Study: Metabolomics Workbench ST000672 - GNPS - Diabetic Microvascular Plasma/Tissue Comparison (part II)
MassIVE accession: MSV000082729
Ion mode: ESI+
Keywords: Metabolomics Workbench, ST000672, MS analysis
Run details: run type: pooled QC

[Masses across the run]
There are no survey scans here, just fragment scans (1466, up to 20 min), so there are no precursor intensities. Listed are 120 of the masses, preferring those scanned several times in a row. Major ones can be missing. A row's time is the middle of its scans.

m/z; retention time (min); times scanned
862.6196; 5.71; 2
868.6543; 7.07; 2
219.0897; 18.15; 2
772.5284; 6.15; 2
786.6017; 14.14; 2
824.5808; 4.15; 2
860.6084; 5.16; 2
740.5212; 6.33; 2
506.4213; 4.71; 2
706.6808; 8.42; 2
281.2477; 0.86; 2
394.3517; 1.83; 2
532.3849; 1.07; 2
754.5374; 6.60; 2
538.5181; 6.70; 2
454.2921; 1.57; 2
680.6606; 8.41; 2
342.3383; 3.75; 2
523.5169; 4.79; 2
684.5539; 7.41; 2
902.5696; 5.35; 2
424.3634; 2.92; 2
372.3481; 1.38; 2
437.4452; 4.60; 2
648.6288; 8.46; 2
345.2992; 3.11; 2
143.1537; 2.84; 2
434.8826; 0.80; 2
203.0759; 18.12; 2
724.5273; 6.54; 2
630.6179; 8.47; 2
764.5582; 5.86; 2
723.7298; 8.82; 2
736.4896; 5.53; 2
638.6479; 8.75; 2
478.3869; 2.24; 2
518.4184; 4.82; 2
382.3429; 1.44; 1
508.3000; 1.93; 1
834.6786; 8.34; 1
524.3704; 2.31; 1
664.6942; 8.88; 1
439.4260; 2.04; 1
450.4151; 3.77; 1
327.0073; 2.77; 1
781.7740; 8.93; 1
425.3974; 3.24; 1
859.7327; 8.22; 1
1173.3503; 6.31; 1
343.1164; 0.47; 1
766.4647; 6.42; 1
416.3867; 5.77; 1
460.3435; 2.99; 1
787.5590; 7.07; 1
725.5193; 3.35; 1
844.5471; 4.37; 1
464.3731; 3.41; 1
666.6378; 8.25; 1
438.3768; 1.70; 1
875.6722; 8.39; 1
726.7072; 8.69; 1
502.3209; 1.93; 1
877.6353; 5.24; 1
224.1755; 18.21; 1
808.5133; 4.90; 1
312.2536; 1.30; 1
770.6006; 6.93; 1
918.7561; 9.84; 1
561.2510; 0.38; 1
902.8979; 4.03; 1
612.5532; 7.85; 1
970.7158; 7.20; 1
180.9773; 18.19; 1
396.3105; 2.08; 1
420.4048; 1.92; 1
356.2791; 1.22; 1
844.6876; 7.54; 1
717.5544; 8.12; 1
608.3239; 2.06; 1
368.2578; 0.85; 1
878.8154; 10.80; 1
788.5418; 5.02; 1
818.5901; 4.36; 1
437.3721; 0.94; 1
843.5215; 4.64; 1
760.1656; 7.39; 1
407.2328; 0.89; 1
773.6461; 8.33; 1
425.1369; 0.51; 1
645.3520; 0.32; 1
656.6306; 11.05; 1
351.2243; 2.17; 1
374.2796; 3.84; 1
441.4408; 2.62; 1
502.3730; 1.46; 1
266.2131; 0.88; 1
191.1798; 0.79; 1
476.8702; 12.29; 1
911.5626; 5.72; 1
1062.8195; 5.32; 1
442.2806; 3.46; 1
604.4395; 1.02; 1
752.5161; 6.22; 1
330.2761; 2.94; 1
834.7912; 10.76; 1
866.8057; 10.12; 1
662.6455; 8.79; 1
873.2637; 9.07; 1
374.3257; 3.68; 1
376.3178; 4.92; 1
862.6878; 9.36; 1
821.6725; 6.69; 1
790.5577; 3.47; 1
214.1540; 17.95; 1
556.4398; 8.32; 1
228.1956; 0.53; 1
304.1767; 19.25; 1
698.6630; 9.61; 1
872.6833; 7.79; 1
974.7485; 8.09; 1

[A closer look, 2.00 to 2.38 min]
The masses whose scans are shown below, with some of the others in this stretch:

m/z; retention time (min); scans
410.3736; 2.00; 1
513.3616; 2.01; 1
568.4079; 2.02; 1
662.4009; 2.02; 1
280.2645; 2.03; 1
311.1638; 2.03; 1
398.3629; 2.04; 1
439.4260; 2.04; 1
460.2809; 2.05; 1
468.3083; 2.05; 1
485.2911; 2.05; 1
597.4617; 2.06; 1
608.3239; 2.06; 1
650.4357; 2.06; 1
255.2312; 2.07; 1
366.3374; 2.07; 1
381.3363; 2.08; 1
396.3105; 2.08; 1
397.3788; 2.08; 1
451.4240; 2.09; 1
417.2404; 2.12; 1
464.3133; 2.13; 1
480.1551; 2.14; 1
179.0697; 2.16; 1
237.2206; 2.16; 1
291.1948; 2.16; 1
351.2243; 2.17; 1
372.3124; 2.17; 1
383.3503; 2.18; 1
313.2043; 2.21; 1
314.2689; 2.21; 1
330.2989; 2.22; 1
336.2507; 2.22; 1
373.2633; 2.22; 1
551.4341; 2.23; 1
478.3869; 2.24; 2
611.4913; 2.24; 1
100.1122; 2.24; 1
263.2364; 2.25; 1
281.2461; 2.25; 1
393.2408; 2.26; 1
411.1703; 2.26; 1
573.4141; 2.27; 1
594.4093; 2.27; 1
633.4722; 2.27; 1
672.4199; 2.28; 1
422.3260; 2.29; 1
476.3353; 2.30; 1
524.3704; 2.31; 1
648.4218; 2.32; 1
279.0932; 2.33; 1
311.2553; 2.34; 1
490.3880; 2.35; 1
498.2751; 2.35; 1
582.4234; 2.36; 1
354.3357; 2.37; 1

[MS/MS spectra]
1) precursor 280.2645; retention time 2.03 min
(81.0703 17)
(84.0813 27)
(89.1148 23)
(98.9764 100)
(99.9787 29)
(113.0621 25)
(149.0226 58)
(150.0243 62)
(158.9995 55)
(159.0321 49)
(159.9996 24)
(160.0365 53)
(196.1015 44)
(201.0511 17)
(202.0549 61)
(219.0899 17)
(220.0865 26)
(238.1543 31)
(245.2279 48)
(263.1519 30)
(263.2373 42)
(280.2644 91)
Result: Tentative composition C18H34NO+. Much of the strong signal is not assigned to this ion.

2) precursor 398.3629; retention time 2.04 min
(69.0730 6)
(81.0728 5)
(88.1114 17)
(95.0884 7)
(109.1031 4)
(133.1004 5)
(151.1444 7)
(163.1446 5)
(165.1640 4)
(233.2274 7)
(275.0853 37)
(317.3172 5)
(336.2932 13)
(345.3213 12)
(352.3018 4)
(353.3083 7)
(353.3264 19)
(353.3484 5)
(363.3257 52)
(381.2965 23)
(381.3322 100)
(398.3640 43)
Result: Precursor loses H2O + NH3 to 363.3257. Small ions: 88.1114 C5H14N+.

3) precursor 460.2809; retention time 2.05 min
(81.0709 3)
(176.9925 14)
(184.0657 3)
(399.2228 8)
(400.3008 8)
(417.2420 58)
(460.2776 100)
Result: Ion formula C21H44NNaO6P+; adduct and structure open. This ion alone may not settle the call.

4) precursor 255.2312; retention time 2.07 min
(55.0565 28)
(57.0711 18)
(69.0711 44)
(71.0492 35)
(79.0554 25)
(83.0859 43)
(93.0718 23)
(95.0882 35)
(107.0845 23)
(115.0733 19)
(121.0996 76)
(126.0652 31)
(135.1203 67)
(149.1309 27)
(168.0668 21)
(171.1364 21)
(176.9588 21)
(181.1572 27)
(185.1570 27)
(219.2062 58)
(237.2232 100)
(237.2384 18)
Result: Small ions: 83.0859 C6H11+, 69.0711 C5H9+.

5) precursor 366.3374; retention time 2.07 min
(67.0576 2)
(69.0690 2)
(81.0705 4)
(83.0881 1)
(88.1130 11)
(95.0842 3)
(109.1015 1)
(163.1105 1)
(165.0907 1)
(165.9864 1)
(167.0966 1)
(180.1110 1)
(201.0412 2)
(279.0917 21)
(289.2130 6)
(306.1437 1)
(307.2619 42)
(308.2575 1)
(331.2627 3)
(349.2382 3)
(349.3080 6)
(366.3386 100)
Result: Small ions: 88.1130 C5H14N+, 81.0705 C6H9+.

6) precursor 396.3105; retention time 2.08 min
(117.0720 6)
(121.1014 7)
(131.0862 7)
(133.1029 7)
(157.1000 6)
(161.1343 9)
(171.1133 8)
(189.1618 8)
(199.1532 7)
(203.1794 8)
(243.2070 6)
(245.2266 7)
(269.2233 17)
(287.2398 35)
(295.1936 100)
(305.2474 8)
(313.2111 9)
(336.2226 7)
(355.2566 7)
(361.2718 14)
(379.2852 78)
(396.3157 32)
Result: Precursor loses NH3 to 379.2852. Small ions: 131.0862 C10H11+, 121.1014 C9H13+.

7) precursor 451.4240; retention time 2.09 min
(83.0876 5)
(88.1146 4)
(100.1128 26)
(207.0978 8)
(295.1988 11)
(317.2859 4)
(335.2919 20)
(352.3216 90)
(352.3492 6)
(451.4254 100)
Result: Small ions: 100.1128 C6H14N+. Ranked ion formulas (unconfirmed): C28H55N2O2+ 0.42.

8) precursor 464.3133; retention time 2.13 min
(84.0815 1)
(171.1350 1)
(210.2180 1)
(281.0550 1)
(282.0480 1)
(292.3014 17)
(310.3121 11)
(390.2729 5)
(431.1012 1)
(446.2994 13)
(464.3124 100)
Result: Probably LPE O-18:2, C23H46NO6P, as [M+H]+. A better scan would help confirm this.
Peak assignments: 464.3124: C23H47NO6P+ (precursor) | 310.3121: C20H40NO+ | 292.3014: C20H38N+

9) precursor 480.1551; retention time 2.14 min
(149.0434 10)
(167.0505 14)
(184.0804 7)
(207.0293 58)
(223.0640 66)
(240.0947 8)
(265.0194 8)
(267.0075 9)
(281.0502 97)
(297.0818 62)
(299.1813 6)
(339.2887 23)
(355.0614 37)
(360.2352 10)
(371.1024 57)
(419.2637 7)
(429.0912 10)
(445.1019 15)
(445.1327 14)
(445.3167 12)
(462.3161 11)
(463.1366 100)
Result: Reads as siloxane background ion.

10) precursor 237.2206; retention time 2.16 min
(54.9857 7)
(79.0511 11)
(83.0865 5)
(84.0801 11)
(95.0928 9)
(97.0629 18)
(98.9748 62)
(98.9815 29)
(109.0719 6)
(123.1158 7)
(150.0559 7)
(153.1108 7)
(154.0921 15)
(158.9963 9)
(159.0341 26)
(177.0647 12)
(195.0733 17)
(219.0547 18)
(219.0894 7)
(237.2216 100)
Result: Small ions: 83.0865 C6H11+.

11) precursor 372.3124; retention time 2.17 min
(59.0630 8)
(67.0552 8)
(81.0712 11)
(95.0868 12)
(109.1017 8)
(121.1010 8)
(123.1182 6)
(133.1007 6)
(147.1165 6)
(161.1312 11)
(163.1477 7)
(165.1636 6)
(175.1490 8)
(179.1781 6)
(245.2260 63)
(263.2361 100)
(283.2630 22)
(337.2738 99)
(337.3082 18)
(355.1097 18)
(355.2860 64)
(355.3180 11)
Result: Precursor loses NH3 to 355.2860. Ranked ion formulas (unconfirmed): C21H42NO4+ 0.67. Assuming C21H42NO4+: assigned product ions: 355.2860 C21H39O4+, 337.2738 C21H37O3+, 283.2630 C18H35O2+, 263.2361 C18H31O+, 245.2260 C18H29+, 175.1490 C13H19+, 165.1636 C12H21+, 163.1477 C12H19+, 147.1165 C11H15+, 133.1007 C10H13+, 121.1010 C9H13+, 109.1017 C8H13+, 67.0552 C5H7+.

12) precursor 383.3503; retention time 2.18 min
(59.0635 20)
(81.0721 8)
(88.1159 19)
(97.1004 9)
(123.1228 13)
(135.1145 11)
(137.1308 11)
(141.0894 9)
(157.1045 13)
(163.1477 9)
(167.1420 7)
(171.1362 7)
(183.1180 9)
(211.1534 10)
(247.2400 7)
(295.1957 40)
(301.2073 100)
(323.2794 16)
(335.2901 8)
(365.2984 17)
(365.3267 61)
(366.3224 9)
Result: Small ions: 163.1477 C12H19+, 97.1004 C7H13+.

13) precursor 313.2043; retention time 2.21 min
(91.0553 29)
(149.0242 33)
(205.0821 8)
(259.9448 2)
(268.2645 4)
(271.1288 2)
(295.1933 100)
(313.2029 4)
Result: Precursor loses H2O to 295.1933. Small ions: 91.0553 C7H7+.

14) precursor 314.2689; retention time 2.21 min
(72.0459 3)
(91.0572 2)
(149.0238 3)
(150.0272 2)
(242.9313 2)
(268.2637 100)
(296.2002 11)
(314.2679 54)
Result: C18H36NO3+; most likely C18H35NO3 as [M+H]+. No structure assigned.
Peak assignments: 314.2679: C18H36NO3+ (precursor) | 268.2637: C17H34NO+ (CH2O2 lost)

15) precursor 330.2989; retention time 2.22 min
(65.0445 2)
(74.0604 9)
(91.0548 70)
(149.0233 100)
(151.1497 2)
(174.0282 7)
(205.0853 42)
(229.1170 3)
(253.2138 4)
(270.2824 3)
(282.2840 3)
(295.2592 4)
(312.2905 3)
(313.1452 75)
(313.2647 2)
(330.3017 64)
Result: Ion formula C19H40NO3+; adduct and structure open.

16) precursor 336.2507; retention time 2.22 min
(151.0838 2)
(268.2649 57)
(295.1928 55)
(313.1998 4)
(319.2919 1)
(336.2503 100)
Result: Comes out with scan 14, and the two masses fit one molecule, C18H35NO3, as [M+H]+ there and [M+Na]+ here. The ion is then C18H35NNaO3+.
Peak assignments: 336.2503: C18H35NNaO3+ (precursor) | 268.2649: C17H34NO+ (CHNaO2 lost)

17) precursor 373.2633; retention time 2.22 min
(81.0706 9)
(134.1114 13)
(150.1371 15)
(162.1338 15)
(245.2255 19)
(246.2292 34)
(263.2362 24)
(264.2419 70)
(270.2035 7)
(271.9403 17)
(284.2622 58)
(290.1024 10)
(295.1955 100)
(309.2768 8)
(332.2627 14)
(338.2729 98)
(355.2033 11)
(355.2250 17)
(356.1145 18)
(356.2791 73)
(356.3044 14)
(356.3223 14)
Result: Small ions: 81.0706 C6H9+.

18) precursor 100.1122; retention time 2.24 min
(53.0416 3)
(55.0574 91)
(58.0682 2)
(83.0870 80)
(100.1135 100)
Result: Ion formula C6H14N+; adduct and structure open.

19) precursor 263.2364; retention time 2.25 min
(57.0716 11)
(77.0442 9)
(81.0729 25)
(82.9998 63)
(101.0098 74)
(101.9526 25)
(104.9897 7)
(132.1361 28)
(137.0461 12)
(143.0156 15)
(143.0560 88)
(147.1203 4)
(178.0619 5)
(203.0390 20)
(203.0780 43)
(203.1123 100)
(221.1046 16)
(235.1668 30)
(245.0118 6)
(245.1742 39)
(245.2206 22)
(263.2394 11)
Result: Ion formula C18H31O+; adduct and structure open. A better scan would help confirm this. Much of the strong signal is not assigned to this ion.

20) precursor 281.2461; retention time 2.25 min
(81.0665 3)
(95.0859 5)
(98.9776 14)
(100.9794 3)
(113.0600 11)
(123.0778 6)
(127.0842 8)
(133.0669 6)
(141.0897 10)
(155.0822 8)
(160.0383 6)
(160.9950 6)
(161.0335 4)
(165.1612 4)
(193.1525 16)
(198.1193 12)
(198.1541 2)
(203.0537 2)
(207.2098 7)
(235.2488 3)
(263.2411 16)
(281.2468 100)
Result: Tentative composition C18H33O2+. A better scan would help confirm this.

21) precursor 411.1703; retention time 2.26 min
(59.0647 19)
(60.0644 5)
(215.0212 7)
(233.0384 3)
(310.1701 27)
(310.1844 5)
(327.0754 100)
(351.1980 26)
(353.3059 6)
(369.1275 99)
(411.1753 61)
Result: Ion formula C24H28O4P+; adduct and structure open. A better scan would help confirm this.

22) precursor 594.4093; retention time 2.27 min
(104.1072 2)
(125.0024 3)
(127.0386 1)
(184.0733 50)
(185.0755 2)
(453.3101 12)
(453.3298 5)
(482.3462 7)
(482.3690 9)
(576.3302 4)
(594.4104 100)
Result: C30H61NO8P+; most likely C30H60NO8P as [M+H]+. No structure assigned. Likely class: Glycerophospholipids.
Peak assignments: 594.4104: C30H61NO8P+ (precursor) | 184.0733: C5H15NO4P+

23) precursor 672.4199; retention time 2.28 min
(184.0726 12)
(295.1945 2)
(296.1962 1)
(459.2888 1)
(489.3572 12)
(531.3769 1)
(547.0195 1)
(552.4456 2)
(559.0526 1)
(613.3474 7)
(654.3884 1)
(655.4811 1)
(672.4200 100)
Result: Tentative composition C35H63NO9P+.
Peak assignments: 672.4200: C35H63NO9P+ (precursor) | 613.3474: C32H54O9P+ (C3H9N lost) | 489.3572: C30H49O5+ | 459.2888: C24H44O6P+ | 295.1945: C20H25NO+• | 184.0726: C5H15NO4P+

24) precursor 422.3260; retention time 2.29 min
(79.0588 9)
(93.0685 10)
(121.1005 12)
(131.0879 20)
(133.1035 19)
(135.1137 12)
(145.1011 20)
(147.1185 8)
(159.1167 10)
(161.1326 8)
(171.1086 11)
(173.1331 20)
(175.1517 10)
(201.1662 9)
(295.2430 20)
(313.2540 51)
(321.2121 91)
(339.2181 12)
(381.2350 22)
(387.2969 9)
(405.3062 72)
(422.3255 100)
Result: Ion formula C25H44NO4+; adduct and structure open. A better scan would help confirm this.

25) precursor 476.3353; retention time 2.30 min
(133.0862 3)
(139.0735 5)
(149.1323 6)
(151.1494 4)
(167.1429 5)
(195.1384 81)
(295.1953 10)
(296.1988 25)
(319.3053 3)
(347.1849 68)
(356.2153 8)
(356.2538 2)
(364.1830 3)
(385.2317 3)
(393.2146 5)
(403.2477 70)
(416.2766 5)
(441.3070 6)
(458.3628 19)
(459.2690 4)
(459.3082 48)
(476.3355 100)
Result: C28H46NO5+; most likely C28H42O5 as [M+NH4]+. No structure assigned.
Peak assignments: 476.3355: C28H46NO5+ (precursor) | 459.3082: C28H43O5+ (NH3 lost) | 403.2477: C24H35O5+ (C4H11N lost) | 347.1849: C20H27O5+ | 296.1988: C17H28O4+• | 195.1384: C12H19O2+ | 167.1429: C11H19O+ | 151.1494: C11H19+ | 149.1323: C11H17+

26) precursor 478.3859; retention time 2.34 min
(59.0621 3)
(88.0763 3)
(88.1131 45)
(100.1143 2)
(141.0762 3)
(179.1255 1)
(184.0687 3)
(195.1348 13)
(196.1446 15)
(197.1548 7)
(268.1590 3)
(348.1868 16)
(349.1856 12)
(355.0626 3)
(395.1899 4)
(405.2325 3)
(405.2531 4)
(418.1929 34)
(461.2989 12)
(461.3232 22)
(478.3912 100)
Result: Ion formula C29H52NO4+; adduct and structure open. A better scan would help confirm this.

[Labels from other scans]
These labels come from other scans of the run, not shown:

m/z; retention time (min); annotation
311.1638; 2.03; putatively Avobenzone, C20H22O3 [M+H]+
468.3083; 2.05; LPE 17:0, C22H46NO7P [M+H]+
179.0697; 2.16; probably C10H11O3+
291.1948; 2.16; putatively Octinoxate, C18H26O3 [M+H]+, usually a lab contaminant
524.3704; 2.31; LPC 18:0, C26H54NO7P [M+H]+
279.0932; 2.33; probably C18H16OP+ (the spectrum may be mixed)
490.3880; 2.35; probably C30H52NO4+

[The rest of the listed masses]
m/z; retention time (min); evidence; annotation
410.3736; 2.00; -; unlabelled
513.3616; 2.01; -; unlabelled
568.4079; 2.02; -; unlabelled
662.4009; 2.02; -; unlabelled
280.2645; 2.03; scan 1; tentatively C18H34NO+ (the spectrum may be mixed)
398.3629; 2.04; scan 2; unlabelled
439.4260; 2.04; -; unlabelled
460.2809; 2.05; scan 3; probably C21H44NNaO6P+
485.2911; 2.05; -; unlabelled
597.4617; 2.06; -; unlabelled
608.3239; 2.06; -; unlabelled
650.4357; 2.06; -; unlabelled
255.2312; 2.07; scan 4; unlabelled
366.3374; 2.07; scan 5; unlabelled
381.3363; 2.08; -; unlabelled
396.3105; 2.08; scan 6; unlabelled
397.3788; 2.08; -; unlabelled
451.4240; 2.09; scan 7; unlabelled
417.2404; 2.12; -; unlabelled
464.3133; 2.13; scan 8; likely LPE O-18:2, C23H46NO6P [M+H]+
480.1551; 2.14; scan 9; probably a siloxane background ion
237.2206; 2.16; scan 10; unlabelled
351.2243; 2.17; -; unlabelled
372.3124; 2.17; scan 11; unlabelled
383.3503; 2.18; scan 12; unlabelled
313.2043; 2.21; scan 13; unlabelled
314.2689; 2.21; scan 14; probably C18H35NO3 [M+H]+
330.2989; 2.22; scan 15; probably C19H40NO3+
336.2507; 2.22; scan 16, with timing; probably [M+Na]+ of the molecule that gives 314.2689 (C18H35NO3)
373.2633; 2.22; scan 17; unlabelled
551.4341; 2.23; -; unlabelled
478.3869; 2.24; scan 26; probably C29H52NO4+
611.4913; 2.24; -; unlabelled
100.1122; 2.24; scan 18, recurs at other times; probably C6H14N+ (perhaps background, or a peak's tail)
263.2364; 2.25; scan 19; probably C18H31O+ (the spectrum may be mixed)
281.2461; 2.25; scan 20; tentatively C18H33O2+
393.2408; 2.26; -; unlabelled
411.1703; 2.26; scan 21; probably C24H28O4P+
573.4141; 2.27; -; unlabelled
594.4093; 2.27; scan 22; probably C30H60NO8P [M+H]+
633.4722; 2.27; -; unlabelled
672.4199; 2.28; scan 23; tentatively C35H63NO9P+
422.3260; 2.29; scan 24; probably C25H44NO4+
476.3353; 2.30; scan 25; probably C28H42O5 [M+NH4]+
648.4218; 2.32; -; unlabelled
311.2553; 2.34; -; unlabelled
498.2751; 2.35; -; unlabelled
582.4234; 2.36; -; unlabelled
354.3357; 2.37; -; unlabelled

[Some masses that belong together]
- At 2.21 min, 2 masses probably come from one molecule, C18H35NO3: 314.2689 [M+H]+ and 336.2507 [M+Na]+.